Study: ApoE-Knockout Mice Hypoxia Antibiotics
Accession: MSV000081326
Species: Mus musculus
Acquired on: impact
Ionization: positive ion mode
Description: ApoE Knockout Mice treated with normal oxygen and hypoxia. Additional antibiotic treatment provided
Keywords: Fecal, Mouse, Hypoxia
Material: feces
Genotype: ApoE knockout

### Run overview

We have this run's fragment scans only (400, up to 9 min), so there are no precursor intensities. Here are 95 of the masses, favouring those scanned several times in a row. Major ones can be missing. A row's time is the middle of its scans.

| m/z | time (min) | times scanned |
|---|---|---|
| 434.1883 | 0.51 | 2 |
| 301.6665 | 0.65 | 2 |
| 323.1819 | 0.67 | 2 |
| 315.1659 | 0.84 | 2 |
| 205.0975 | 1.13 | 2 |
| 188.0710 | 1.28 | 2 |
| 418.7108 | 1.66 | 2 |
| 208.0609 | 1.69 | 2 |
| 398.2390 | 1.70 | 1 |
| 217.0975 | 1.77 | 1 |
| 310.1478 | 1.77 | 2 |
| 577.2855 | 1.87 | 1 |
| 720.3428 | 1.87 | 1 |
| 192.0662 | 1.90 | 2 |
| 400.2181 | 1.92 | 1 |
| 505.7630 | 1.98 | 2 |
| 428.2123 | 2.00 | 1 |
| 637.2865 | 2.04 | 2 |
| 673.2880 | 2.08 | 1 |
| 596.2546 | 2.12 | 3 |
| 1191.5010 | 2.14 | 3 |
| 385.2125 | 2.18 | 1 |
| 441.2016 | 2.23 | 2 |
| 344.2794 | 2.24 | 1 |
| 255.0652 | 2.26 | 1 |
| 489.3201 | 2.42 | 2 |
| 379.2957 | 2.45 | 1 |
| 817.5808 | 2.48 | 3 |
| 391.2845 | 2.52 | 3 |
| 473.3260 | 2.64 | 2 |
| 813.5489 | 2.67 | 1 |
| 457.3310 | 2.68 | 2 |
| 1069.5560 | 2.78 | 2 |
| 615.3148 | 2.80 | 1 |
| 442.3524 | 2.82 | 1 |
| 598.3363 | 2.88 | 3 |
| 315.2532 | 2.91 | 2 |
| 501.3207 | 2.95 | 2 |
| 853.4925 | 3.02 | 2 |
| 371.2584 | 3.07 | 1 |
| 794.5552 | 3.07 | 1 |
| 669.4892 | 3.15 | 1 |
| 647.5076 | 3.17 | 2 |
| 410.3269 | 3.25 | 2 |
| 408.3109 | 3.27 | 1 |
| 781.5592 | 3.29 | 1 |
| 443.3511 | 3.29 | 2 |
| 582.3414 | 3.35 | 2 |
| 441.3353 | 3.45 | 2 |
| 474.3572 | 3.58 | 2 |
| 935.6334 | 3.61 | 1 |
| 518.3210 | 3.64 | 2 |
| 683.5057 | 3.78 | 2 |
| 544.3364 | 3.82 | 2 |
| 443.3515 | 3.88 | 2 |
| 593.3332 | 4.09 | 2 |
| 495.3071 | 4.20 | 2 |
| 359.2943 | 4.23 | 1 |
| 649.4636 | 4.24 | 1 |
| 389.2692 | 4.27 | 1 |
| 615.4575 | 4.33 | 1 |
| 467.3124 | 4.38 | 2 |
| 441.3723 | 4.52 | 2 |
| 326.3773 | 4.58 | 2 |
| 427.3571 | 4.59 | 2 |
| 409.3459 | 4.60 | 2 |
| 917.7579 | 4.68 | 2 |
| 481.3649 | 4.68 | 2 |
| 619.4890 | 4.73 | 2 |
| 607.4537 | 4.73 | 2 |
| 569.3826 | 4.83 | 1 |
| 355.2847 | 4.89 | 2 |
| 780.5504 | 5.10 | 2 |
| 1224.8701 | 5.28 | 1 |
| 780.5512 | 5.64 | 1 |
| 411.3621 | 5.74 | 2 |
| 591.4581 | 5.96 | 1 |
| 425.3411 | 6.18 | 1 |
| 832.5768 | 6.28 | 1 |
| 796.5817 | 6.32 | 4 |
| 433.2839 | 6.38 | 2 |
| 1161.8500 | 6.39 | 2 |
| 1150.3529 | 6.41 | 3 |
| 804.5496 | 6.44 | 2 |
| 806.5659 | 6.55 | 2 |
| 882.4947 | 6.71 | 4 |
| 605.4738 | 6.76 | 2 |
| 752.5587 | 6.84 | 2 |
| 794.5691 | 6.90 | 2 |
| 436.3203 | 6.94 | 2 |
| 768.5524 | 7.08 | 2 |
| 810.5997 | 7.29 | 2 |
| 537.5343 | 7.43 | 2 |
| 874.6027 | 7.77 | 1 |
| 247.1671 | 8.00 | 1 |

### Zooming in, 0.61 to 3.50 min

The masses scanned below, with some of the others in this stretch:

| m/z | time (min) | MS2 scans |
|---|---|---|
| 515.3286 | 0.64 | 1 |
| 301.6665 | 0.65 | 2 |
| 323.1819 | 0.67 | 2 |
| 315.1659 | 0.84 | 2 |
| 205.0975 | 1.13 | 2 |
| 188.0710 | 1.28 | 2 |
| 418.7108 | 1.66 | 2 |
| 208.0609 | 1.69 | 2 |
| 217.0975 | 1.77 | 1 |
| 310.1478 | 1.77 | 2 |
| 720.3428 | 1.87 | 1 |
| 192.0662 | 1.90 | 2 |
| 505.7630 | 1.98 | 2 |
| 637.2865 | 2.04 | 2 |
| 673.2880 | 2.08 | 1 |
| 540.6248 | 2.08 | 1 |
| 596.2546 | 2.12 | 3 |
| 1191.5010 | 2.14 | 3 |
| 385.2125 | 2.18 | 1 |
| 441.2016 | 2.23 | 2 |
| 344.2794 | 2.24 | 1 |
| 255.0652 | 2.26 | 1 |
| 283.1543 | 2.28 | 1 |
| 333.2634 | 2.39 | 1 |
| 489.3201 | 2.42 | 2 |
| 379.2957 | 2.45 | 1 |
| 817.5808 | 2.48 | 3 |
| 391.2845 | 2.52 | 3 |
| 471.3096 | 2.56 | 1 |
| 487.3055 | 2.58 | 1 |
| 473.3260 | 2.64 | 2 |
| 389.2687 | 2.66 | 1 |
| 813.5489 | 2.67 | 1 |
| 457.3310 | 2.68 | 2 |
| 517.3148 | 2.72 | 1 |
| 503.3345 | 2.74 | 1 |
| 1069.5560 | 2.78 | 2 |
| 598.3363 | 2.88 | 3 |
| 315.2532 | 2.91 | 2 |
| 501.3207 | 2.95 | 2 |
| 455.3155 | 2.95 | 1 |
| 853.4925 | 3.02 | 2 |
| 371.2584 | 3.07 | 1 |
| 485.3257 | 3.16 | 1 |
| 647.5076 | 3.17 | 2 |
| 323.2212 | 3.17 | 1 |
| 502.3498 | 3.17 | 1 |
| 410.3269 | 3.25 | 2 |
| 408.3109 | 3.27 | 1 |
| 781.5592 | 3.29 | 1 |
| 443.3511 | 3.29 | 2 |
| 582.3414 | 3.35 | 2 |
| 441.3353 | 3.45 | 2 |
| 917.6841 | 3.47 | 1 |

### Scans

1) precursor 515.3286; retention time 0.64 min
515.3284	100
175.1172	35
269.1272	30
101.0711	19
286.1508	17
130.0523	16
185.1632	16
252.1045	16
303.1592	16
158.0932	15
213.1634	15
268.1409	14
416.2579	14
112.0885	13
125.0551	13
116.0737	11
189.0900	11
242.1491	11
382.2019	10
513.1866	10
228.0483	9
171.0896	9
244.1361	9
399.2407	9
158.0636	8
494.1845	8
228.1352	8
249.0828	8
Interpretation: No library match. No confident formula. Fragments with one fitting formula: 101.0711 C4H9N2O+.

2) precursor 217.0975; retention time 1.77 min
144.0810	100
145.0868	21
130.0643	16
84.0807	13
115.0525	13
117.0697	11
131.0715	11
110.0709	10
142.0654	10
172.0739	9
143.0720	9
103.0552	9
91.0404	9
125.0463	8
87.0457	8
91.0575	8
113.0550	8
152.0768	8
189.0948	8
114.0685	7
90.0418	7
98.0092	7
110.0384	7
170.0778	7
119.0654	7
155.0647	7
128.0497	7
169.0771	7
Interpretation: C12H13N2O2+; most likely C12H12N2O2 as [M+H]+. No structure assigned. (p = 0.88).
Peak assignments:
- 169.0771 C11H9N2+
- 144.0810 C10H10N+
- 142.0654 C10H8N+
- 130.0643 C9H8N+
- 128.0497 C9H6N+
- 117.0697 C9H9+
- 103.0552 C8H7+

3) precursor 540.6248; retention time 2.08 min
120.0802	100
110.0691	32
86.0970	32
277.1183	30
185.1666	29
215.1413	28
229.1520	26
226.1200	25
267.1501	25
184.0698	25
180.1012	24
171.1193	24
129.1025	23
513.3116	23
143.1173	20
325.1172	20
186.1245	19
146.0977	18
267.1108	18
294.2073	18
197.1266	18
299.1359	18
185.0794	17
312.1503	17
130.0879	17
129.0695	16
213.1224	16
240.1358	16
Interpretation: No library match. No confident formula. Fragments with one fitting formula: 129.0695 C10H9+, 86.0970 C5H12N+.

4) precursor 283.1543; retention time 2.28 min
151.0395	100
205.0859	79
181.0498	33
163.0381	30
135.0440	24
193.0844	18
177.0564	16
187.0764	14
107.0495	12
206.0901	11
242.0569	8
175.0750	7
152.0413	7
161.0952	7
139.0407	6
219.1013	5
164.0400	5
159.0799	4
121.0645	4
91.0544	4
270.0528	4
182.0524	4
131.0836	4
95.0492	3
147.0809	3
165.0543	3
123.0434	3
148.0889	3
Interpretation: C15H23O5+; most likely C15H22O5 as [M+H]+. No structure assigned. (p = 0.90).
Peak assignments:
- 219.1013 C13H15O3+
- 205.0859 C12H13O3+
- 187.0764 C12H11O2+
- 181.0498 C9H9O4+
- 161.0952 C11H13O+
- 151.0395 C8H7O3+
- 135.0440 C8H7O2+
- 121.0645 C8H9O+
- 107.0495 C7H7O+

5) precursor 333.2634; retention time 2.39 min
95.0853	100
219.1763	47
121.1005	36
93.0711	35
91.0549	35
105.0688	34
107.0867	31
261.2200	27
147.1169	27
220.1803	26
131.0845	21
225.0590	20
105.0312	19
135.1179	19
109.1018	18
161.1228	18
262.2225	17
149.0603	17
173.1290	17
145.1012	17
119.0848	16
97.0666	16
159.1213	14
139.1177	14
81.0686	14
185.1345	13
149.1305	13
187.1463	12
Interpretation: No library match. No confident formula. Fragments with one fitting formula: 147.1169 C11H15+, 145.1012 C11H13+, 135.1179 C10H15+, 109.1018 C8H13+, 107.0867 C8H11+, 95.0853 C7H11+, 93.0711 C7H9+, 91.0549 C7H7+.

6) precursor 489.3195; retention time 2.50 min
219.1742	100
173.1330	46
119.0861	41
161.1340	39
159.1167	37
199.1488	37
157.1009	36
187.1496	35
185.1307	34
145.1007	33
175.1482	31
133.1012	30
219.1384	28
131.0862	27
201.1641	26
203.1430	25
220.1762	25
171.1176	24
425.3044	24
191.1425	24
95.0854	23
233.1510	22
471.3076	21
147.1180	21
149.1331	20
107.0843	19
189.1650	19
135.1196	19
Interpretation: The ion is C29H45O6+. (p = 0.94).
Peak assignments:
- 471.3076 C29H43O5+
- 425.3044 C28H41O3+
- 219.1742 C15H23O+
- 219.1384 C14H19O2+
- 203.1430 C14H19O+
- 201.1641 C15H21+
- 199.1488 C15H19+
- 191.1425 C13H19O+
- 189.1650 C14H21+
- 187.1496 C14H19+
- 175.1482 C13H19+
- 173.1330 C13H17+
- 171.1176 C13H15+
- 159.1167 C12H15+
- 157.1009 C12H13+
- 149.1331 C11H17+
- 147.1180 C11H15+
- 145.1007 C11H13+
- 133.1012 C10H13+
- 131.0862 C10H11+
- 119.0861 C9H11+
- 95.0854 C7H11+

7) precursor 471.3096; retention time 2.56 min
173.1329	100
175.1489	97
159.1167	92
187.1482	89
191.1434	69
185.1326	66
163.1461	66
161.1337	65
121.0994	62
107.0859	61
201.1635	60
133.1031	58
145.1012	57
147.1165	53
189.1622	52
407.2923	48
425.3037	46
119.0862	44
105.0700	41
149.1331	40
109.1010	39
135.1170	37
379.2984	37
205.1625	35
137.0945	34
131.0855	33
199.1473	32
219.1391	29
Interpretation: The ion is C29H43O5+. (p = 1.00).
Peak assignments:
- 425.3037 C28H41O3+
- 407.2923 C28H39O2+
- 379.2984 C27H39O+
- 219.1391 C14H19O2+
- 201.1635 C15H21+
- 199.1473 C15H19+
- 191.1434 C13H19O+
- 187.1482 C14H19+
- 185.1326 C14H17+
- 175.1489 C13H19+
- 173.1329 C13H17+
- 161.1337 C12H17+
- 159.1167 C12H15+
- 149.1331 C11H17+
- 147.1165 C11H15+
- 145.1012 C11H13+
- 135.1170 C10H15+
- 131.0855 C10H11+
- 119.0862 C9H11+
- 109.1010 C8H13+
- 107.0859 C8H11+
- 105.0700 C8H9+

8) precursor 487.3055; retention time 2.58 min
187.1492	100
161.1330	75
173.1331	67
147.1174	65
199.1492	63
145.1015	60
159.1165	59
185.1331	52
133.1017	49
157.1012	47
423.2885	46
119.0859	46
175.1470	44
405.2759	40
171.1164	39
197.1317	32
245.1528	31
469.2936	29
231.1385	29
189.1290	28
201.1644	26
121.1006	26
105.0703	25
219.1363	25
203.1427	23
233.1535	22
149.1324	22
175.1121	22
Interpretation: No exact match. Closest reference: ilexgeninA, CC1CCC2(C(=O)O)CCC3(C)C(=CCC4C5(C)CCC(O)C(C)(C(=O)O)C5CCC43C)C2C1(C)O ([M+H]+ 503.3367), shifted by -16.0313 (-CH4). Likely C29H42O6, observed as [M+H]+. The link is tentative.
Peak assignments:
- 469.2936 C29H41O5+
- 423.2885 C28H39O3+
- 231.1385 C15H19O2+
- 203.1427 C14H19O+
- 201.1644 C15H21+
- 199.1492 C15H19+
- 197.1317 C15H17+
- 187.1492 C14H19+
- 185.1331 C14H17+
- 175.1470 C13H19+
- 175.1121 C12H15O+
- 173.1331 C13H17+
- 171.1164 C13H15+
- 161.1330 C12H17+
- 159.1165 C12H15+
- 157.1012 C12H13+
- 149.1324 C11H17+
- 147.1174 C11H15+
- 145.1015 C11H13+
- 133.1017 C10H13+
- 121.1006 C9H13+
- 119.0859 C9H11+
- 105.0703 C8H9+

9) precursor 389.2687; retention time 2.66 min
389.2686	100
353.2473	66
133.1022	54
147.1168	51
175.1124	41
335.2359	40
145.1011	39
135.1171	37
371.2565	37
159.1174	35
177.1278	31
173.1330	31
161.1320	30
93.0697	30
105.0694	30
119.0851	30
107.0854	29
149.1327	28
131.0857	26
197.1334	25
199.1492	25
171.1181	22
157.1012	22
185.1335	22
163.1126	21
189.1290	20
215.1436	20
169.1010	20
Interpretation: C24H36O4, [M+H]+: CC(CCC(=O)O)C1CCC2C3CC(=O)C4CC(=O)CCC4(C)C3CCC12C or an isomer (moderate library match). Ambiguous: CC(CCC(=O)O)C1CCC2C3C(=O)CC4CC(=O)CCC4(C)C3CCC12C fits too.
Peak assignments:
- 389.2686 C24H37O4+ (precursor)
- 371.2565 C24H35O3+
- 353.2473 C24H33O2+
- 335.2359 C24H31O+
- 215.1436 C15H19O+
- 199.1492 C15H19+
- 197.1334 C15H17+
- 185.1335 C14H17+
- 177.1278 C12H17O+
- 175.1124 C12H15O+
- 173.1330 C13H17+
- 171.1181 C13H15+
- 169.1010 C13H13+
- 163.1126 C11H15O+
- 161.1320 C12H17+
- 159.1174 C12H15+
- 157.1012 C12H13+
- 149.1327 C11H17+
- 147.1168 C11H15+
- 145.1011 C11H13+
- 135.1171 C10H15+
- 133.1022 C10H13+
- 131.0857 C10H11+
- 119.0851 C9H11+
- 107.0854 C8H11+
- 105.0694 C8H9+

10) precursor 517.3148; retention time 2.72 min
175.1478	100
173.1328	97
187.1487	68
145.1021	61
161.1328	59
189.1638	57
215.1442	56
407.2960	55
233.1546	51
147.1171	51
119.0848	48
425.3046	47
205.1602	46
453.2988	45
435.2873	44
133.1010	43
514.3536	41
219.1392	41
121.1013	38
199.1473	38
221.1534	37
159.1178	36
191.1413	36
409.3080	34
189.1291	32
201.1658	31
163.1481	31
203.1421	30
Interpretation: C30H45O7+; most likely C30H44O7 as [M+H]+. No structure assigned. (p = 0.94). Likely class: Prenol lipids.
Peak assignments:
- 453.2988 C29H41O4+
- 435.2873 C29H39O3+
- 425.3046 C28H41O3+
- 409.3080 C28H41O2+
- 407.2960 C28H39O2+
- 233.1546 C15H21O2+
- 221.1534 C14H21O2+
- 219.1392 C14H19O2+
- 215.1442 C15H19O+
- 205.1602 C14H21O+
- 203.1421 C14H19O+
- 199.1473 C15H19+
- 189.1638 C14H21+
- 187.1487 C14H19+
- 175.1478 C13H19+
- 173.1328 C13H17+
- 163.1481 C12H19+
- 161.1328 C12H17+
- 159.1178 C12H15+
- 147.1171 C11H15+
- 145.1021 C11H13+
- 133.1010 C10H13+
- 121.1013 C9H13+
- 119.0848 C9H11+

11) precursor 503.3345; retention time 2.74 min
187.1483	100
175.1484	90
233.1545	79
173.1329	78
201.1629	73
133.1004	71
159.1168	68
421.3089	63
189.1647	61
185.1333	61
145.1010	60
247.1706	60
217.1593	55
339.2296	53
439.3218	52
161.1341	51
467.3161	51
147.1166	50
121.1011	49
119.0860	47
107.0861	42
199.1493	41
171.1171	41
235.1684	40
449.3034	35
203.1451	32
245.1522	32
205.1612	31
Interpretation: Level 3: C30H46O6 | [M+H]+ | ilexgeninA or isomer | O=C(O)C12CCC(C)C(C)(O)C1C1=CCC3C4(C)CCC(O)C(C)(C(=O)O)C4CCC3(C)C1(C)CC2. (Lipids and lipid-like molecules / Prenol lipids).
Peak assignments:
- 467.3161 C30H43O4+
- 439.3218 C29H43O3+
- 421.3089 C29H41O2+
- 247.1706 C16H23O2+
- 201.1629 C15H21+
- 199.1493 C15H19+
- 189.1647 C14H21+
- 187.1483 C14H19+
- 185.1333 C14H17+
- 175.1484 C13H19+
- 173.1329 C13H17+
- 171.1171 C13H15+
- 159.1168 C12H15+
- 147.1166 C11H15+
- 145.1010 C11H13+
- 133.1004 C10H13+
- 121.1011 C9H13+
- 119.0860 C9H11+
- 107.0861 C8H11+

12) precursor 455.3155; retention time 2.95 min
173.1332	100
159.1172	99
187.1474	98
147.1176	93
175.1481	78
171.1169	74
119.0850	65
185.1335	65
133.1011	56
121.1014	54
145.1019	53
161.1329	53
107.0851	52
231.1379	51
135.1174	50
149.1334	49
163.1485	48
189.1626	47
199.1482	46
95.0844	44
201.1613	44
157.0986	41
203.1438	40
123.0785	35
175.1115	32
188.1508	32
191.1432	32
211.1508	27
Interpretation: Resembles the [M+H]+ spectrum of Machaerogenin (CC1(CO)CC2C3=CCC4C5(C)CCC(O)C(C)(C)C5CCC4(C)C3(C)CCC23CC1OC3=O, m/z 471.3469); the precursor differs by -CH4. So [M+H]+ of C29H42O4. The link is tentative.
Peak assignments:
- 199.1482 C15H19+
- 189.1626 C14H21+
- 187.1474 C14H19+
- 185.1335 C14H17+
- 175.1481 C13H19+
- 173.1332 C13H17+
- 171.1169 C13H15+
- 163.1485 C12H19+
- 161.1329 C12H17+
- 159.1172 C12H15+
- 149.1334 C11H17+
- 147.1176 C11H15+
- 145.1019 C11H13+
- 135.1174 C10H15+
- 133.1011 C10H13+
- 121.1014 C9H13+
- 119.0850 C9H11+
- 107.0851 C8H11+

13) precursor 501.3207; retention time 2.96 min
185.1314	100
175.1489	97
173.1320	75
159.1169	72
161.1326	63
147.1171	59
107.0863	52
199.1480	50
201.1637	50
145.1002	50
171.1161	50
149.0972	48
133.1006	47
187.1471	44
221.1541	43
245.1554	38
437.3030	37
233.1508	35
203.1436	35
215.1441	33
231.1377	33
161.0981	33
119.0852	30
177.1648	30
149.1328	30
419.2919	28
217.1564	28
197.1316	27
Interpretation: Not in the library, but it fragments like ilexgeninA (CC1CCC2(C(=O)O)CCC3(C)C(=CCC4C5(C)CCC(O)C(C)(C(=O)O)C5CCC43C)C2C1(C)O) offset by -2.0157 = -H2. That gives C30H44O6 ([M+H]+). Treat the relationship as a lead only.
Peak assignments:
- 437.3030 C29H41O3+
- 419.2919 C29H39O2+
- 245.1554 C16H21O2+
- 221.1541 C14H21O2+
- 201.1637 C15H21+
- 199.1480 C15H19+
- 197.1316 C15H17+
- 187.1471 C14H19+
- 185.1314 C14H17+
- 177.1648 C13H21+
- 175.1489 C13H19+
- 173.1320 C13H17+
- 171.1161 C13H15+
- 161.1326 C12H17+
- 159.1169 C12H15+
- 149.1328 C11H17+
- 147.1171 C11H15+
- 145.1002 C11H13+
- 133.1006 C10H13+
- 119.0852 C9H11+
- 107.0863 C8H11+

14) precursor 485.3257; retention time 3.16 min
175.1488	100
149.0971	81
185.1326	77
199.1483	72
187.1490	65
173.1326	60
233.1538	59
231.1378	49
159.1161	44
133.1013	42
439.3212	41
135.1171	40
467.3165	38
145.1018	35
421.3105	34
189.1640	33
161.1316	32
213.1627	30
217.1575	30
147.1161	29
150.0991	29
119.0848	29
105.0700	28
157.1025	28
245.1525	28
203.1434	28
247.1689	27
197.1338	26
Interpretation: The ion is C30H45O5+. (p = 1.00). Likely class: Prenol lipids.
Peak assignments:
- 467.3165 C30H43O4+
- 439.3212 C29H43O3+
- 421.3105 C29H41O2+
- 247.1689 C16H23O2+
- 245.1525 C16H21O2+
- 233.1538 C15H21O2+
- 231.1378 C15H19O2+
- 217.1575 C15H21O+
- 213.1627 C16H21+
- 203.1434 C14H19O+
- 199.1483 C15H19+
- 197.1338 C15H17+
- 189.1640 C14H21+
- 187.1490 C14H19+
- 185.1326 C14H17+
- 175.1488 C13H19+
- 173.1326 C13H17+
- 161.1316 C12H17+
- 159.1161 C12H15+
- 149.0971 C10H13O+
- 147.1161 C11H15+
- 145.1018 C11H13+
- 135.1171 C10H15+
- 133.1013 C10H13+
- 119.0848 C9H11+
- 105.0700 C8H9+

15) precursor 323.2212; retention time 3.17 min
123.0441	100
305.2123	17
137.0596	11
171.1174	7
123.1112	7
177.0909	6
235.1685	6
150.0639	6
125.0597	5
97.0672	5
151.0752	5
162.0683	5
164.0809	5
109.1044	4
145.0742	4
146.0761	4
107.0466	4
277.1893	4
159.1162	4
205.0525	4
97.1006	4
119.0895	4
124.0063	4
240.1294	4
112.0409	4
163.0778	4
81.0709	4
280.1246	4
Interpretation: C19H31O4+; most likely C19H30O4 as [M+H]+. No structure assigned. (p = 0.76).
Peak assignments:
- 305.2123 C19H29O3+
- 235.1685 C15H23O2+
- 177.0909 C11H13O2+
- 171.1174 C13H15+
- 159.1162 C12H15+
- 151.0752 C9H11O2+
- 137.0596 C8H9O2+
- 125.0597 C7H9O2+
- 123.0441 C7H7O2+

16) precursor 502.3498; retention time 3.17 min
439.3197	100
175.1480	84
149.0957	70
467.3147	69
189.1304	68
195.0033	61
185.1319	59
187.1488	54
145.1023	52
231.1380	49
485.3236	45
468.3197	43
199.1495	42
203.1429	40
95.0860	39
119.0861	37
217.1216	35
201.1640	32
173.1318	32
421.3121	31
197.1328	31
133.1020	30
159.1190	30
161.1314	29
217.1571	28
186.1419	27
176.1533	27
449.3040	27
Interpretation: C30H48NO5+; most likely C30H44O5 as [M+NH4]+. No structure assigned. (p = 0.94).
Peak assignments:
- 485.3236 C30H45O5+
- 467.3147 C30H43O4+
- 449.3040 C30H41O3+
- 439.3197 C29H43O3+
- 421.3121 C29H41O2+
- 231.1380 C15H19O2+
- 217.1216 C14H17O2+
- 203.1429 C14H19O+
- 201.1640 C15H21+
- 199.1495 C15H19+
- 197.1328 C15H17+
- 187.1488 C14H19+
- 185.1319 C14H17+
- 175.1480 C13H19+
- 173.1318 C13H17+
- 161.1314 C12H17+
- 149.0957 C10H13O+
- 145.1023 C11H13+
- 133.1020 C10H13+
- 119.0861 C9H11+
- 95.0860 C7H11+

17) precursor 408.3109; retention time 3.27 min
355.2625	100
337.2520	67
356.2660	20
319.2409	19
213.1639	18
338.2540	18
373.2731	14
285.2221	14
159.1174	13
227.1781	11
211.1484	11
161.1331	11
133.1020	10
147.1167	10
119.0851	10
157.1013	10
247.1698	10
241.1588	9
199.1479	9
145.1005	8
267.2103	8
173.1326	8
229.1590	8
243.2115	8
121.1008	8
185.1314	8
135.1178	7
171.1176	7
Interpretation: Tentatively 7alpha-hydroxy-3-oxo-5beta-cholan-24-oate, CC(CCC(=O)O)C1CCC2C3C(O)CC4CC(=O)CCC4(C)C3CCC12C or a related isomer (C24H38O4, [M+NH4]+). (p = 0.66). Likely class: Steroids and steroid derivatives.
Candidates for C24H38O4 [M+NH4]+, with the chance of each:
- 7alpha-hydroxy-3-oxo-5beta-cholan-24-oate, CC(CCC(=O)O)C1CCC2C3C(O)CC4CC(=O)CCC4(C)C3CCC12C (0.40)
- 12alpha-hydroxy-3-oxo-5beta-cholan-24-oate, CC(CCC(=O)O)C1CCC2C3CCC4CC(=O)CCC4(C)C3CC(O)C12C (0.24)
- 3beta-Hydroxy-11-oxo-5beta-cholan-24-oic Acid, CC(CCC(=O)O)C1CCC2C3CCC4CC(O)CCC4(C)C3C(=O)CC12C (0.06)
- CC(CCC(=O)O)C1CCC2C3CC(=O)C4CC(O)CCC4(C)C3CCC12C (0.05)
- none of these (0.25)
Peak assignments:
- 373.2731 C24H37O3+
- 355.2625 C24H35O2+
- 337.2520 C24H33O+
- 319.2409 C24H31+
- 247.1698 C16H23O2+
- 243.2115 C18H27+
- 213.1639 C16H21+
- 211.1484 C16H19+
- 199.1479 C15H19+
- 185.1314 C14H17+
- 173.1326 C13H17+
- 171.1176 C13H15+
- 161.1331 C12H17+
- 159.1174 C12H15+
- 157.1013 C12H13+
- 147.1167 C11H15+
- 145.1005 C11H13+
- 135.1178 C10H15+
- 133.1020 C10H13+
- 121.1008 C9H13+
- 119.0851 C9H11+

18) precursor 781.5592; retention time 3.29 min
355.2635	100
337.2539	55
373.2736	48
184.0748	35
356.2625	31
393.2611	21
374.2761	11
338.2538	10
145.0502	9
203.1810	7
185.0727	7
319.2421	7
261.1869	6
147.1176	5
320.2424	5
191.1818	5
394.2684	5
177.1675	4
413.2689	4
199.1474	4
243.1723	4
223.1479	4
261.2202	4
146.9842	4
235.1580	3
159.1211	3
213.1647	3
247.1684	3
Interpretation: Comes out with scan 17, and together they fit one molecule, C24H38O4, as [M+NH4]+ there and [2M+H]+ here. Without that clue: C24H38O4, [2M+H]+: CC(CCC(=O)O)C1CCC2C3CC(=O)C4CC(O)CCC4(C)C3CCC12C or an isomer (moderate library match).
Peak assignments:
- 373.2736 C24H37O3+
- 355.2635 C24H35O2+
- 337.2539 C24H33O+
- 319.2421 C24H31+
- 223.1479 C17H19+
- 213.1647 C16H21+
- 199.1474 C15H19+
- 147.1176 C11H15+

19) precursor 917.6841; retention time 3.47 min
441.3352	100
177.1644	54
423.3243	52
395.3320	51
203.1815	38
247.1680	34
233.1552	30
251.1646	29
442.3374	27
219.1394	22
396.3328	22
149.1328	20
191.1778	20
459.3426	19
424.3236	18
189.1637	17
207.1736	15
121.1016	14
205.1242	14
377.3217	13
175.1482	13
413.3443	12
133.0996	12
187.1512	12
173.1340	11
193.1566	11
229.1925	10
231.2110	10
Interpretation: The ion is C58H93O8+. (p = 0.94).
Peak assignments:
- 441.3352 C29H45O3+
- 423.3243 C29H43O2+
- 413.3443 C28H45O2+
- 395.3320 C28H43O+
- 377.3217 C28H41+
- 251.1646 C15H23O3+
- 247.1680 C16H23O2+
- 233.1552 C15H21O2+
- 231.2110 C17H27+
- 219.1394 C14H19O2+
- 207.1736 C14H23O+
- 189.1637 C14H21+
- 177.1644 C13H21+
- 175.1482 C13H19+
- 149.1328 C11H17+
- 121.1016 C9H13+

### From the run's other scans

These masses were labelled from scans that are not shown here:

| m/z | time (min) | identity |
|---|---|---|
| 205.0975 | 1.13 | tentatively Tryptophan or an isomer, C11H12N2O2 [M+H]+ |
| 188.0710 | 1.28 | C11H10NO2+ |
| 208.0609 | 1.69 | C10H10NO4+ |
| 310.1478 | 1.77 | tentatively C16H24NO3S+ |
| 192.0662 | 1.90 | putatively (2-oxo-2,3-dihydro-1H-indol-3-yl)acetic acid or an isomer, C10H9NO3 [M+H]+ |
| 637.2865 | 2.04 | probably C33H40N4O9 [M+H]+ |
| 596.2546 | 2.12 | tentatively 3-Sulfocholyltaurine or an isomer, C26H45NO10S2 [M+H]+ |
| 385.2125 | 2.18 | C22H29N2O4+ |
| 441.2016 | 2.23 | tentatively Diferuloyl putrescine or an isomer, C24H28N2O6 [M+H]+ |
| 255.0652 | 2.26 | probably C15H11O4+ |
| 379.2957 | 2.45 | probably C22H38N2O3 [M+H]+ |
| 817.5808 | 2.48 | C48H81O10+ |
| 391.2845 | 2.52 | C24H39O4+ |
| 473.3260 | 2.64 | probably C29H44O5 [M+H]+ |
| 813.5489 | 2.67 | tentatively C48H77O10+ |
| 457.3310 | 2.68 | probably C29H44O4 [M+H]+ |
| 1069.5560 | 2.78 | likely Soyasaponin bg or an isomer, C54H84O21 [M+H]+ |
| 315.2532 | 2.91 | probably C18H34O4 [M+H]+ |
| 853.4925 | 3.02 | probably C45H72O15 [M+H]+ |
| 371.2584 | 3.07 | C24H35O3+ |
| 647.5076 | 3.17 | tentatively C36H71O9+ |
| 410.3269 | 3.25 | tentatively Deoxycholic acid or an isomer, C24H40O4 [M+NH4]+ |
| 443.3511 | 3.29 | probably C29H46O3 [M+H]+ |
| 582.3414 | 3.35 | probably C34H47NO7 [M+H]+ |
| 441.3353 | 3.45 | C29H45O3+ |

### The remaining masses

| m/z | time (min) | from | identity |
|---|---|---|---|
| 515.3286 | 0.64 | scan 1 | not assigned |
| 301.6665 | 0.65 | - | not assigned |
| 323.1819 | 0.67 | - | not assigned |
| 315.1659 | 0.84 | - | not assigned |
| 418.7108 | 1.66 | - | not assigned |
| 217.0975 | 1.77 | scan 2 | probably C12H12N2O2 [M+H]+ |
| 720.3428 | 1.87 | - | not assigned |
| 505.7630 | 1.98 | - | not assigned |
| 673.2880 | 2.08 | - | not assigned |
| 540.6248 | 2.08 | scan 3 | not assigned |
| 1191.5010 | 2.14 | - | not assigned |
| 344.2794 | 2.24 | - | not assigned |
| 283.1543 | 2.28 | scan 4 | probably C15H22O5 [M+H]+ |
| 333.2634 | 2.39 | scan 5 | not assigned |
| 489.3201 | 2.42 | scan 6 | C29H45O6+ |
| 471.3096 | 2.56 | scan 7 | C29H43O5+ |
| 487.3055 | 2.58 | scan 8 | probably C29H42O6 [M+H]+ |
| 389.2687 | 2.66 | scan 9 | tentatively CC(CCC(=O)O)C1CCC2C3CC(=O)C4CC(=O)CCC4(C)C3CCC12C or an isomer, C24H36O4 [M+H]+ |
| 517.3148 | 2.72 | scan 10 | probably C30H44O7 [M+H]+ |
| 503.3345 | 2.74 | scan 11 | tentatively ilexgeninA or an isomer, C30H46O6 [M+H]+ |
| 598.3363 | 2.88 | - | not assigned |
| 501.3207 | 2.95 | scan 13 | probably C30H44O6 [M+H]+ |
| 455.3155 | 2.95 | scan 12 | probably C29H42O4 [M+H]+ |
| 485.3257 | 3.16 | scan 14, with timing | probably [M+H]+ of the molecule that gives 502.3498 (C30H44O5) |
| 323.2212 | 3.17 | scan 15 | probably C19H30O4 [M+H]+ |
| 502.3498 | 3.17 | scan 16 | probably C30H44O5 [M+NH4]+ |
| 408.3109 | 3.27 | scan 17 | tentatively 7alpha-hydroxy-3-oxo-5beta-cholan-24-oate or an isomer, C24H38O4 [M+NH4]+ |
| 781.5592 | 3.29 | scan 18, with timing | tentatively CC(CCC(=O)O)C1CCC2C3CC(=O)C4CC(O)CCC4(C)C3CCC12C or an isomer, C24H38O4 [2M+H]+, though it may just be [2M+H]+ of the molecule that gives 408.3109 (tentatively 7alpha-hydroxy-3-oxo-5beta-cholan-24-oate or an isomer) |
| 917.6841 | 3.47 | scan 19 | C58H93O8+ |

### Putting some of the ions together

- At 3.17 min, 2 masses probably come from one molecule, C30H44O5: 502.3498 [M+NH4]+ and 485.3257 [M+H]+.